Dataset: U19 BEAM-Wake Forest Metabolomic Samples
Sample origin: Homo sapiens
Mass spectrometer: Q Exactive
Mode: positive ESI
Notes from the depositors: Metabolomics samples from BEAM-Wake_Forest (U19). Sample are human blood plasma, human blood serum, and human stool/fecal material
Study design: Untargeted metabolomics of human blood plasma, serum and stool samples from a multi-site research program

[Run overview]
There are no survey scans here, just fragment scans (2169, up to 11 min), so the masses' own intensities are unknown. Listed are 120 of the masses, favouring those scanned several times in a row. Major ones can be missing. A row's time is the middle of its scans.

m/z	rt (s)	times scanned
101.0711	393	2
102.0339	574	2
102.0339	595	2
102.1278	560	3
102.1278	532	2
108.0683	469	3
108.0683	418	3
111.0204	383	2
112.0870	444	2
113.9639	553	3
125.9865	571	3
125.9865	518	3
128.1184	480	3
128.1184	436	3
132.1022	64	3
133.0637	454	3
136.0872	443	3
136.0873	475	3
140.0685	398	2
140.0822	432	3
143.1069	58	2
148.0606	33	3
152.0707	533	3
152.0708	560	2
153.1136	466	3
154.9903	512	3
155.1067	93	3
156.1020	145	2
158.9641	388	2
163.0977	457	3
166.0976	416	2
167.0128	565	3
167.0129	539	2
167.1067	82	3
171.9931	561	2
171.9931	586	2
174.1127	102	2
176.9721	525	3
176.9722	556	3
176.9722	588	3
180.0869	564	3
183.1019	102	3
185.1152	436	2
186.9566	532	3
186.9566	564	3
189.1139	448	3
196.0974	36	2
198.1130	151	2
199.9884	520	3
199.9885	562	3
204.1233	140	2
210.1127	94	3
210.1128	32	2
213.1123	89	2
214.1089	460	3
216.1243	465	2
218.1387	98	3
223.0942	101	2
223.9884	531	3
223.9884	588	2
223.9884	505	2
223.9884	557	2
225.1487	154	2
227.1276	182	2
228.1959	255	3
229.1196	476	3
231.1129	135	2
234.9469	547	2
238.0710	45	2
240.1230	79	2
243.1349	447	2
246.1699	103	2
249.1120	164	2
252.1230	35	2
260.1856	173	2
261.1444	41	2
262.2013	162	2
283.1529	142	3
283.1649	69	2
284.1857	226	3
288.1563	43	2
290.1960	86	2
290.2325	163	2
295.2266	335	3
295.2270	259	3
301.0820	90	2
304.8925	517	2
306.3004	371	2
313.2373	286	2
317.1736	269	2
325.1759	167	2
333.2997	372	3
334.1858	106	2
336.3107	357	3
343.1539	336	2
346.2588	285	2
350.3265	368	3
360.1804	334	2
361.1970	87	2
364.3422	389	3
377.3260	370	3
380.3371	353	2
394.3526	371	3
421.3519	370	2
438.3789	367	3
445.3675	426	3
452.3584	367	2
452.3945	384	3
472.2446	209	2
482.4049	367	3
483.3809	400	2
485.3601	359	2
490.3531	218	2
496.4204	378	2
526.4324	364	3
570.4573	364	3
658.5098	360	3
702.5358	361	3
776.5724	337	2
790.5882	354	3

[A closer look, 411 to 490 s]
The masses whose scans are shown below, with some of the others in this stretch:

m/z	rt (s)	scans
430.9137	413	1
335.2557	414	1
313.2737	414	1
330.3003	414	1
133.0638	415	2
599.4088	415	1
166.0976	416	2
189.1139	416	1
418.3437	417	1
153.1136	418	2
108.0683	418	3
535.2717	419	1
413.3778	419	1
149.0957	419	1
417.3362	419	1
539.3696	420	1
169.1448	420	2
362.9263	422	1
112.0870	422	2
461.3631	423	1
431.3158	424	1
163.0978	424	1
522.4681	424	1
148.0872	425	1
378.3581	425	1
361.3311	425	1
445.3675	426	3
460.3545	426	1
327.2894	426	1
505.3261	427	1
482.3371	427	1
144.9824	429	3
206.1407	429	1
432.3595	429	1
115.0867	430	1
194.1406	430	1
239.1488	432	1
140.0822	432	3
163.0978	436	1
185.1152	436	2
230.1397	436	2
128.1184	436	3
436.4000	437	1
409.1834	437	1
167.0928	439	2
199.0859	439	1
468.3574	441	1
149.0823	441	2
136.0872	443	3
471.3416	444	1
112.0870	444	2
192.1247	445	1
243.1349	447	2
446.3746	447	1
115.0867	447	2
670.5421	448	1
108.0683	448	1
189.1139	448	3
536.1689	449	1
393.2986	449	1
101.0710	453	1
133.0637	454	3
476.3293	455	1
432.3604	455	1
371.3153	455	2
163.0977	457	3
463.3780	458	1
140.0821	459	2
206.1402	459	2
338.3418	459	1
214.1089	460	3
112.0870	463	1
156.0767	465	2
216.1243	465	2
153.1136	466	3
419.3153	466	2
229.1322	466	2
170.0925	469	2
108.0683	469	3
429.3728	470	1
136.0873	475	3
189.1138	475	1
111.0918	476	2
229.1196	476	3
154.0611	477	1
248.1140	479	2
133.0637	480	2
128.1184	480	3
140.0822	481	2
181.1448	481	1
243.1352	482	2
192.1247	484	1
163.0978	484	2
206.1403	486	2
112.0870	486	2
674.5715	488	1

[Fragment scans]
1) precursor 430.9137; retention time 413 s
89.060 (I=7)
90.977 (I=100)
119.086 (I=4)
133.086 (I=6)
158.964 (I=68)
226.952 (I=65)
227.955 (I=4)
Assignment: Reads as salt cluster ion.

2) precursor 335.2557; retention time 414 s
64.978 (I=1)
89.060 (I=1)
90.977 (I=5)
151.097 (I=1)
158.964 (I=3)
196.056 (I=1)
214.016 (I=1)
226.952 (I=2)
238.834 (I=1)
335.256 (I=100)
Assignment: Ion formula C19H36NaO3+; adduct and structure open. Another ion of the same compound would help confirm this.

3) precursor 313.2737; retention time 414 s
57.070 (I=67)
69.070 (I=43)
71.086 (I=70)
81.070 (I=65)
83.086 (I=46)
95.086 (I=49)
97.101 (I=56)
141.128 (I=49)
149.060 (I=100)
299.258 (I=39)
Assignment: Ion formula C19H37O3+; adduct and structure open.
Peak assignments: 57.070 = C4H9+ | 69.070 = C5H9+ | 71.086 = C5H11+ | 81.070 = C6H9+ | 83.086 = C6H11+ | 95.086 = C7H11+ | 97.101 = C7H13+ | 141.128 = C9H17O+ | 299.258 = C18H35O3+ loss of CH2

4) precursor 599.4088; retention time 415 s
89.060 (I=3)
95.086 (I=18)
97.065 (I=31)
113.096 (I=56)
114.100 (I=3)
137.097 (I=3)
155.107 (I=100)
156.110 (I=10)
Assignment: Best ion formula, uncertain: C40H55O4+.
Peak assignments: 95.086 = C7H11+ | 97.065 = C6H9O+ | 113.096 = C7H13O+ | 155.107 = C9H15O2+

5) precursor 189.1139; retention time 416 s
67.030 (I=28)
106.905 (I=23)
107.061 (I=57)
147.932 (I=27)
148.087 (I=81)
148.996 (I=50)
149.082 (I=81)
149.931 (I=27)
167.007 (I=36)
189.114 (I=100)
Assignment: Best ion formula, uncertain: C10H13N4+.
Peak assignments: 67.030 = C3H3N2+ | 107.061 = C6H7N2+ loss of C4H6N2 | 148.087 = C8H10N3+ loss of C2H3N | 149.082 = C7H9N4+ loss of C3H4 | 189.114 = precursor

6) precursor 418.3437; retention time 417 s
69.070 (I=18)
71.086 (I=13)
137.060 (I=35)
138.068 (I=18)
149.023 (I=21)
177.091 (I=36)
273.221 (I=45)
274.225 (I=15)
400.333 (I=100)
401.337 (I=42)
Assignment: Neutral losses: H2O to 400.333. Small ions: 137.060 C8H9O2+, 71.086 C5H11+, 69.070 C5H9+.

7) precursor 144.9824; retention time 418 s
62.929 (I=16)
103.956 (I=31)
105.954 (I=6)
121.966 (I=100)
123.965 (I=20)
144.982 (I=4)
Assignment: Reads as inorganic or metal-containing ion.

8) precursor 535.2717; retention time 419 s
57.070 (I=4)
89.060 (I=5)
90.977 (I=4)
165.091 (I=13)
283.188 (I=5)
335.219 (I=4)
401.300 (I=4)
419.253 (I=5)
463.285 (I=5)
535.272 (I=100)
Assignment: Small ions: 89.060 C4H9O2+, 57.070 C4H9+. Possible markers: 89.060 (polyethylene glycol unit).

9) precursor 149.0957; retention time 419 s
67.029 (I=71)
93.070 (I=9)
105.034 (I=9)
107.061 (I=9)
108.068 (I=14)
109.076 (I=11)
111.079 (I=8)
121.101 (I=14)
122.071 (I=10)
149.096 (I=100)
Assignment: Ion formula C10H13O+; adduct and structure open. May be an in-source fragment.

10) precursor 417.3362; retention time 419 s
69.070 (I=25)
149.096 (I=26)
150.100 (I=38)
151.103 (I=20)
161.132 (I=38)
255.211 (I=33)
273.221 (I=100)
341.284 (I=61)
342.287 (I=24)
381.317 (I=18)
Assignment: [M+H]+ of C27H44O3; a weak lead is Tigogenin, CC1CCC2(OC1)OC1CC3C4CCC5CC(O)CCC5(C)C4CCC3(C)C1C2C or something close to it.
Peak assignments: 69.070 = C5H9+ | 149.096 = C10H13O+ | 161.132 = C12H17+ | 255.211 = C19H27+ | 273.221 = C19H29O+ | 341.284 = C24H37O+ loss of C3H8O2 | 381.317 = C27H41O+ loss of 2 H2O

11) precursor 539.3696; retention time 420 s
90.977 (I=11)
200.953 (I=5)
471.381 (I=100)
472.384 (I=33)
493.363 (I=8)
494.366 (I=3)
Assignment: Best ion formula, uncertain: C32H52NaO5+. Another ion of the same compound would help confirm this.

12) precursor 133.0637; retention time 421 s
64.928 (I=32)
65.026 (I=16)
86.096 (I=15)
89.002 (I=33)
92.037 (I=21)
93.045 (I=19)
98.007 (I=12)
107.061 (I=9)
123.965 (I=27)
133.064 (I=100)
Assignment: Small ions: 93.045 C5H5N2+, 86.096 C5H12N+. Possible markers: 86.096 (leucine or isoleucine immonium).

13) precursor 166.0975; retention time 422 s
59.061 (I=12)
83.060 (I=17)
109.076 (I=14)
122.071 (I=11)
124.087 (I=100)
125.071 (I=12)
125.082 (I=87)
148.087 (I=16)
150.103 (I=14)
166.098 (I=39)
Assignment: C8H12N3O+; most likely C8H11N3O as [M+H]+. No structure assigned.
Peak assignments: 59.061 = C2H7N2+ | 83.060 = C4H7N2+ loss of C4H5NO | 109.076 = C6H9N2+ loss of C2H3NO | 122.071 = C6H8N3+ loss of C2H4O | 124.087 = C6H10N3+ loss of C2H2O | 125.071 = C6H9N2O+ loss of C2H3N | 148.087 = C8H10N3+ loss of H2O | 166.098 = precursor
Chance of each structure for C8H11N3O [M+H]+: N-(2,5-dimethylpyrimidin-4-yl)acetamide, CC(=O)Nc1nc(C)ncc1C (in silico) 0.09 | CC(=O)Nc1cnc(C)nc1C (in silico) 0.04 | CC(=O)Nc1nc(C)cnc1C (in silico) 0.04 | none of these 0.83

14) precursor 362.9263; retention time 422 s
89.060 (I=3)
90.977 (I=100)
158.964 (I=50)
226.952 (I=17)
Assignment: Reads as salt cluster ion.

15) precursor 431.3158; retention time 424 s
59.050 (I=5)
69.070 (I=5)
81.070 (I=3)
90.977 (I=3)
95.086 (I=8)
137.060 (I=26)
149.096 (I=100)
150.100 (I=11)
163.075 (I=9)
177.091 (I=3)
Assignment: Candidate ion formulas, none certain: C27H43O4+, score 0.77. Under C27H43O4+: peaks explained: 163.075 C10H11O2+, 149.096 C10H13O+, 137.060 C8H9O2+, 95.086 C7H11+, 69.070 C5H9+, 59.050 C3H7O+.

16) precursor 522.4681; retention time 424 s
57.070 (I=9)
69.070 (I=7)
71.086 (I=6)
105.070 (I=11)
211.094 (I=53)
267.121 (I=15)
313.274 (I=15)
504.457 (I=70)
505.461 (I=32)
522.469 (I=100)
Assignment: Small ions: 105.070 C8H9+, 71.086 C5H11+, 69.070 C5H9+, 57.070 C4H9+.

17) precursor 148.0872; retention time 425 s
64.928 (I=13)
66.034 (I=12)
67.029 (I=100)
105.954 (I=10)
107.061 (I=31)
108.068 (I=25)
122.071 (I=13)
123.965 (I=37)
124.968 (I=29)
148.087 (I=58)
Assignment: Best ion formula, uncertain: C8H10N3+.
Peak assignments: 66.034 = C4H4N+ loss of C4H6N2 | 67.029 = C3H3N2+ loss of C5H7N | 107.061 = C6H7N2+ loss of C2H3N | 108.068 = C6H8N2+• | 122.071 = C6H8N3+ loss of C2H2 | 148.087 = precursor

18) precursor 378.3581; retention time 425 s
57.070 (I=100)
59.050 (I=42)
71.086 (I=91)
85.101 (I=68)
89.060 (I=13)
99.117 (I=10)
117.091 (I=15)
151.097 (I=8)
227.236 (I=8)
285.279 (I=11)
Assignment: [M+NH4]+ of C21H44O4; a weak lead is 1-[1-(1-dodecoxypropan-2-yloxy)propan-2-yloxy]propan-2-ol, CCCCCCCCCCCCOCC(C)OCC(C)OCC(C)O or something close to it.
Peak assignments: 57.070 = C4H9+ | 59.050 = C3H7O+ | 71.086 = C5H11+ | 85.101 = C6H13+ | 99.117 = C7H15+ | 117.091 = C6H13O2+ | 151.097 = C6H15O4+ | 285.279 = C18H37O2+

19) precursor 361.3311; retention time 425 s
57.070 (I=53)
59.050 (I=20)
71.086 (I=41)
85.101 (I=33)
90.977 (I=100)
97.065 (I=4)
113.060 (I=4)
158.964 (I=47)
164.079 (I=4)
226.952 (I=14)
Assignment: Elutes with scan 18, and together they fit one molecule, C21H44O4, as [M+NH4]+ there and [M+H]+ here. That would make the ion C21H45O4+.

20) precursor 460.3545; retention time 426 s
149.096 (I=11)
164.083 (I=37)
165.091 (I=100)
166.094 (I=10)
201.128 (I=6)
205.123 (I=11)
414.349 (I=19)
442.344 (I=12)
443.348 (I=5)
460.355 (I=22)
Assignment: Candidate ion formulas, none certain: C25H51NO4P+, score 0.55; C27H46N3O3+, score 0.43. Top candidate: [M+H]+ of C25H50NO4P. Under C25H51NO4P+: peaks explained: 442.344 C25H49NO3P+, 201.128 C14H17O+, 149.096 C10H13O+. Neutral losses: H2O to 442.344, CH2O2 to 414.349.

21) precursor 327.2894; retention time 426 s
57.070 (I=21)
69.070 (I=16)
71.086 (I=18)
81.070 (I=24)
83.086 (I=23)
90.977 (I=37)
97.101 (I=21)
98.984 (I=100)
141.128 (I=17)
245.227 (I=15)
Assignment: C20H39O3+; most likely C20H38O3 as [M+H]+. No structure assigned.
Peak assignments: 57.070 = C4H9+ | 69.070 = C5H9+ | 71.086 = C5H11+ | 81.070 = C6H9+ | 83.086 = C6H11+ | 97.101 = C7H13+ | 141.128 = C9H17O+ | 245.227 = C18H29+

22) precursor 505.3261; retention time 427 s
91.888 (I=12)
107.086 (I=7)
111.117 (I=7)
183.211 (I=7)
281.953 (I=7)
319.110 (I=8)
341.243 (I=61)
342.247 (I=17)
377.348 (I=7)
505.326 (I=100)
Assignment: Small ions: 111.117 C8H15+, 107.086 C8H11+.

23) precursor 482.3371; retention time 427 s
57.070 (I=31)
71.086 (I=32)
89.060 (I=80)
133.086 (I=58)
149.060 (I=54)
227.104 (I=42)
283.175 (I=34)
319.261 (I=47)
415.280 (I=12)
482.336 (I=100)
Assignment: Small ions: 133.086 C6H13O3+, 89.060 C4H9O2+, 71.086 C5H11+, 57.070 C4H9+. Possible markers: 133.086 (polyethylene glycol unit), 89.060 (polyethylene glycol unit).

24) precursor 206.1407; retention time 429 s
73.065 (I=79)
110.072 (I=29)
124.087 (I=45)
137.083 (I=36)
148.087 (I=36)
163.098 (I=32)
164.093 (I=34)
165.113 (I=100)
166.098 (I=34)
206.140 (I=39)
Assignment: Best ion formula, uncertain: C10H16N5+. This scan alone may not settle the call.
Peak assignments: 110.072 = C5H8N3+ loss of C5H8N2 | 124.087 = C6H10N3+ loss of C4H6N2 | 137.083 = C6H9N4+ loss of C4H7N | 148.087 = C8H10N3+ loss of C2H6N2 | 163.098 = C8H11N4+ loss of C2H5N | 164.093 = C7H10N5+ loss of C3H6 | 165.113 = C8H13N4+ loss of C2H3N | 206.140 = precursor

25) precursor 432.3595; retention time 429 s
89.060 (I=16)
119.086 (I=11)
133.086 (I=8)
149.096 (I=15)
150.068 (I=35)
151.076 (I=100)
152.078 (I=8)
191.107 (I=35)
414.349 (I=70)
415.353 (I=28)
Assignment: Candidate ion formulas, none certain: C26H46N3O2+, score 0.15. Neutral losses: H2O to 414.349. Small ions: 149.096 C10H13O+, 133.086 C6H13O3+, 119.086 C9H11+, 89.060 C4H9O2+. Possible markers: 89.060 (polyethylene glycol unit).

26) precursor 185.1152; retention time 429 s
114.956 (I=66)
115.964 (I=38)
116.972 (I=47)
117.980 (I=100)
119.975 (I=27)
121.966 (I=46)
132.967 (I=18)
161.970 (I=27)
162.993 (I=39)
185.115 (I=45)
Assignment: Unknown.

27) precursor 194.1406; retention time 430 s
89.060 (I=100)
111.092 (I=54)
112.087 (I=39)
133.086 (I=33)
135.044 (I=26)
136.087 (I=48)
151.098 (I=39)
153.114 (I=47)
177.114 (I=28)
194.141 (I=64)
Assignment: Ion formula C9H16N5+; adduct and structure open. This scan alone may not settle the call.
Peak assignments: 111.092 = C6H11N2+ loss of C3H5N3 | 112.087 = C5H10N3+ loss of C4H6N2 | 136.087 = C7H10N3+ loss of C2H6N2 | 151.098 = C7H11N4+ loss of C2H5N | 153.114 = C7H13N4+ loss of C2H3N | 194.141 = precursor

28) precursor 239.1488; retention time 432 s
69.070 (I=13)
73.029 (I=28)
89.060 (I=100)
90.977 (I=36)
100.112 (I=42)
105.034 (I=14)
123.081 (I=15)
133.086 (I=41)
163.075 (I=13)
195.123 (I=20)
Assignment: [M+H]+ of C10H22O6, probably pentaethylene glycol, OCCOCCOCCOCCOCCO. Class: Organooxygen compounds.
Peak assignments: 69.070 = C5H9+ | 73.029 = C3H5O2+ | 89.060 = C4H9O2+ (piece *CCOCCO) | 105.034 = C7H5O+ | 123.081 = C8H11O+ | 133.086 = C6H13O3+ (piece *CCOCCOCCO) | 195.123 = C8H19O5+ loss of C2H4O
Chance of each structure for C10H22O6 [M+H]+: pentaethylene glycol, OCCOCCOCCOCCOCCO 0.82 | none of these 0.18

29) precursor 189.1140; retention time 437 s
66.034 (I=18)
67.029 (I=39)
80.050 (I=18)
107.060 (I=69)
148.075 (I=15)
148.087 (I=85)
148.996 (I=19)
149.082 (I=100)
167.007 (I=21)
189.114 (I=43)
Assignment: Best ion formula, uncertain: C10H13N4+.
Peak assignments: 66.034 = C4H4N+ | 67.029 = C3H3N2+ | 80.050 = C5H6N+ | 107.060 = C6H7N2+ loss of C4H6N2 | 148.075 = C7H8N4+• | 148.087 = C8H10N3+ loss of C2H3N | 149.082 = C7H9N4+ loss of C3H4 | 189.114 = precursor

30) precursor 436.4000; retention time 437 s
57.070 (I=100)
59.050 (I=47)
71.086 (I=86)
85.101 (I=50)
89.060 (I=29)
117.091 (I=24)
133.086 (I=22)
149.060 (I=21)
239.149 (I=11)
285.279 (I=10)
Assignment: [M+NH4]+ of C24H50O5; a weak lead is CCCCCCCCCCCCOCC(C)OCC(C)OCC(C)OCC(C)O or something close to it.
Peak assignments: 57.070 = C4H9+ | 59.050 = C3H7O+ | 71.086 = C5H11+ | 85.101 = C6H13+ | 117.091 = C6H13O2+

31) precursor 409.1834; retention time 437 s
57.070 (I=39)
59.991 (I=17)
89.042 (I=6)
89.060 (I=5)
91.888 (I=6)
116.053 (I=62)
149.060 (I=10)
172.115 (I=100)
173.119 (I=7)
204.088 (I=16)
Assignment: Best ion formula, uncertain: C16H34KO9+. Another ion of the same compound would help confirm this. Some main peaks are unassigned, so the spectrum may be mixed.

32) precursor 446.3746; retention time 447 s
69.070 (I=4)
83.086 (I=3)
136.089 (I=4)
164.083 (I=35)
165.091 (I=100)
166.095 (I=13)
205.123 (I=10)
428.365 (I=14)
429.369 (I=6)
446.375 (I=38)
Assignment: Level 4: C27H47N3O2 | [M+H]+.
Peak assignments: 164.083 = C10H12O2+• | 165.091 = C10H13O2+ | 205.123 = C13H17O2+ | 428.365 = C27H46N3O+ loss of H2O | 446.375 = precursor

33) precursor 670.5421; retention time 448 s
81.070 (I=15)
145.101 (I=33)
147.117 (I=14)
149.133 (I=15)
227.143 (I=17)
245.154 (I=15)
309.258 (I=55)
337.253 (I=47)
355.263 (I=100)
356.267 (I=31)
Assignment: C42H72NO5+; most likely C42H68O5 as [M+NH4]+. No structure assigned. Class: Steroids and steroid derivatives.
Peak assignments: 81.070 = C6H9+ | 145.101 = C11H13+ | 147.117 = C11H15+ | 149.133 = C11H17+ | 227.143 = C16H19O+ | 245.154 = C16H21O2+ | 309.258 = C23H33+ | 337.253 = C24H33O+ | 355.263 = C24H35O2+
Chance of each structure for C42H68O5 [M+NH4]+: CCCCCC=CCC=CCCCCCCCC(=O)OC1CCC2(C)C(CCC3C2CC(=O)C2(C)C(C(C)CCC(=O)O)CCC32)C1 (in silico) 0.17 | none of these 0.83

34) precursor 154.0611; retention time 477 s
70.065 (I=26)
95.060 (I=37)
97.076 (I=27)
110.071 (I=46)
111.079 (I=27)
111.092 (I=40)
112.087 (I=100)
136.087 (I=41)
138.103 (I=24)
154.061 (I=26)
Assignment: Best ion formula, uncertain: C6H8N3O2+.

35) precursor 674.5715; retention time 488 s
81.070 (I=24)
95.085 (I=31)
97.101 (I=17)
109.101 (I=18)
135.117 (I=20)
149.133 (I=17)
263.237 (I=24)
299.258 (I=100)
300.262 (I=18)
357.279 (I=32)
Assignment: C42H76NO5+; most likely C42H72O5 as [M+NH4]+. No structure assigned.
Peak assignments: 81.070 = C6H9+ | 95.085 = C7H11+ | 97.101 = C7H13+ | 109.101 = C8H13+ | 135.117 = C10H15+ | 149.133 = C11H17+ | 263.237 = C18H31O+ | 299.258 = C18H35O3+ | 357.279 = C24H37O2+

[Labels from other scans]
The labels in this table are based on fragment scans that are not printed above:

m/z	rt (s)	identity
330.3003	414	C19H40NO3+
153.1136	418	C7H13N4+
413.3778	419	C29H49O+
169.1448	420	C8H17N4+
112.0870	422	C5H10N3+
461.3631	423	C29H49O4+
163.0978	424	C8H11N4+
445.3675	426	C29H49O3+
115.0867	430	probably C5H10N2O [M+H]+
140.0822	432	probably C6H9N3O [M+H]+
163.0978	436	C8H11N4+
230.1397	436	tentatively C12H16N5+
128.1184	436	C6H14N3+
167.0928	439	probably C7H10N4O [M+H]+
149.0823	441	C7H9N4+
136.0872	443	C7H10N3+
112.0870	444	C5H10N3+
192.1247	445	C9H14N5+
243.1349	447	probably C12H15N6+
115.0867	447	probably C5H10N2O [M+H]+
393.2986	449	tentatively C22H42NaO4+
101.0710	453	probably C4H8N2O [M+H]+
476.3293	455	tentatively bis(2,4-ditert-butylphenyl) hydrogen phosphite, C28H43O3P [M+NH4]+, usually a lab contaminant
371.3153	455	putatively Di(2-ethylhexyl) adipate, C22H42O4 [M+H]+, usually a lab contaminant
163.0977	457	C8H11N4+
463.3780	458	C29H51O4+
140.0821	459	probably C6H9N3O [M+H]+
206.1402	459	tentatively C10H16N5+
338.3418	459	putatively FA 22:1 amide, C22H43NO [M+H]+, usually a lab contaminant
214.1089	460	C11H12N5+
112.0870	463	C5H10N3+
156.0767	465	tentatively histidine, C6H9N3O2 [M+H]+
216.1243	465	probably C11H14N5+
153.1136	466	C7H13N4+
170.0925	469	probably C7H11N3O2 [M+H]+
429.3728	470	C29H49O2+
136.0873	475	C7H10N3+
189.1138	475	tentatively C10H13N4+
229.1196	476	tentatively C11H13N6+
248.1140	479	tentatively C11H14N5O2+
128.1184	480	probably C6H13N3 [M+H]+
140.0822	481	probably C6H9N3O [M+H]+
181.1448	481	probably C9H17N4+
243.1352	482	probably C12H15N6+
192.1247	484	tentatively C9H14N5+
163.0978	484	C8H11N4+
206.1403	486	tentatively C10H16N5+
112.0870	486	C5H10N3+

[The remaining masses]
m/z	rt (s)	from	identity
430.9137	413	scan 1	probably a salt cluster ion
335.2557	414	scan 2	probably C19H36NaO3+
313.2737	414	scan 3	C19H37O3+
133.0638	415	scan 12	unassigned
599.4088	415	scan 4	tentatively C40H55O4+
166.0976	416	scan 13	probably C8H11N3O [M+H]+
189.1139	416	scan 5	tentatively C10H13N4+
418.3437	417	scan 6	unassigned
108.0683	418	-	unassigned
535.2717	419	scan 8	unassigned
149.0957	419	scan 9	probably C10H13O+
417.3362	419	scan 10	tentatively Tigogenin or an isomer, C27H44O3 [M+H]+
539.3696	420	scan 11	tentatively C32H52NaO5+
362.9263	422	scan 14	probably a salt cluster ion
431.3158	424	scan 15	unassigned
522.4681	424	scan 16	unassigned
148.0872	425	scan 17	tentatively C8H10N3+
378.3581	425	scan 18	tentatively 1-[1-(1-dodecoxypropan-2-yloxy)propan-2-yloxy]propan-2-ol or an isomer, C21H44O4 [M+NH4]+, usually a lab contaminant
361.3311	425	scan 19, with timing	probably [M+H]+ of the molecule that gives 378.3581 (C21H44O4), usually a lab contaminant
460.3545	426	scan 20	unassigned
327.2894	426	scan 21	probably C20H38O3 [M+H]+
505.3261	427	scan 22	unassigned
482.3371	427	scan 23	unassigned
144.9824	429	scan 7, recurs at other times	probably an inorganic or metal-containing ion (perhaps background, or a peak's tail)
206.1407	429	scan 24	tentatively C10H16N5+
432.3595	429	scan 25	unassigned
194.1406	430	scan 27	probably C9H16N5+
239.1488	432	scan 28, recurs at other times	likely pentaethylene glycol, C10H22O6 [M+H]+, usually a lab contaminant (perhaps background, or a peak's tail)
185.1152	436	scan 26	unassigned
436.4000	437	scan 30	tentatively CCCCCCCCCCCCOCC(C)OCC(C)OCC(C)OCC(C)O or an isomer, C24H50O5 [M+NH4]+, usually a lab contaminant
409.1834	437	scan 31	tentatively C16H34KO9+ (the spectrum may be mixed)
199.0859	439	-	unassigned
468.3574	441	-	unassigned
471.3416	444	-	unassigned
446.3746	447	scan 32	probably C27H47N3O2 [M+H]+
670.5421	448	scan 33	probably C42H68O5 [M+NH4]+
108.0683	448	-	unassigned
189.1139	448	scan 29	tentatively C10H13N4+
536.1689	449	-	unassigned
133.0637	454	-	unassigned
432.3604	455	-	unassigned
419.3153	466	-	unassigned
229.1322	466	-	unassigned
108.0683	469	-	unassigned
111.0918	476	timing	probably [M+H-NH3]+ of the molecule that gives 128.1184 (C6H13N3)
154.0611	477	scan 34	tentatively C6H8N3O2+
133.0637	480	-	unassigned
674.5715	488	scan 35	probably C42H72O5 [M+NH4]+

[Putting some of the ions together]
- At 425 s, 2 masses probably come from one molecule, tentatively 1-[1-(1-dodecoxypropan-2-yloxy)propan-2-yloxy]propan-2-ol or an isomer (C21H44O4), usually a lab contaminant: 378.3581 [M+NH4]+ and 361.3311 [M+H]+.
- At 480 s, 2 masses probably come from one molecule, C6H13N3: 128.1184 [M+H]+ and 111.0918 [M+H-NH3]+.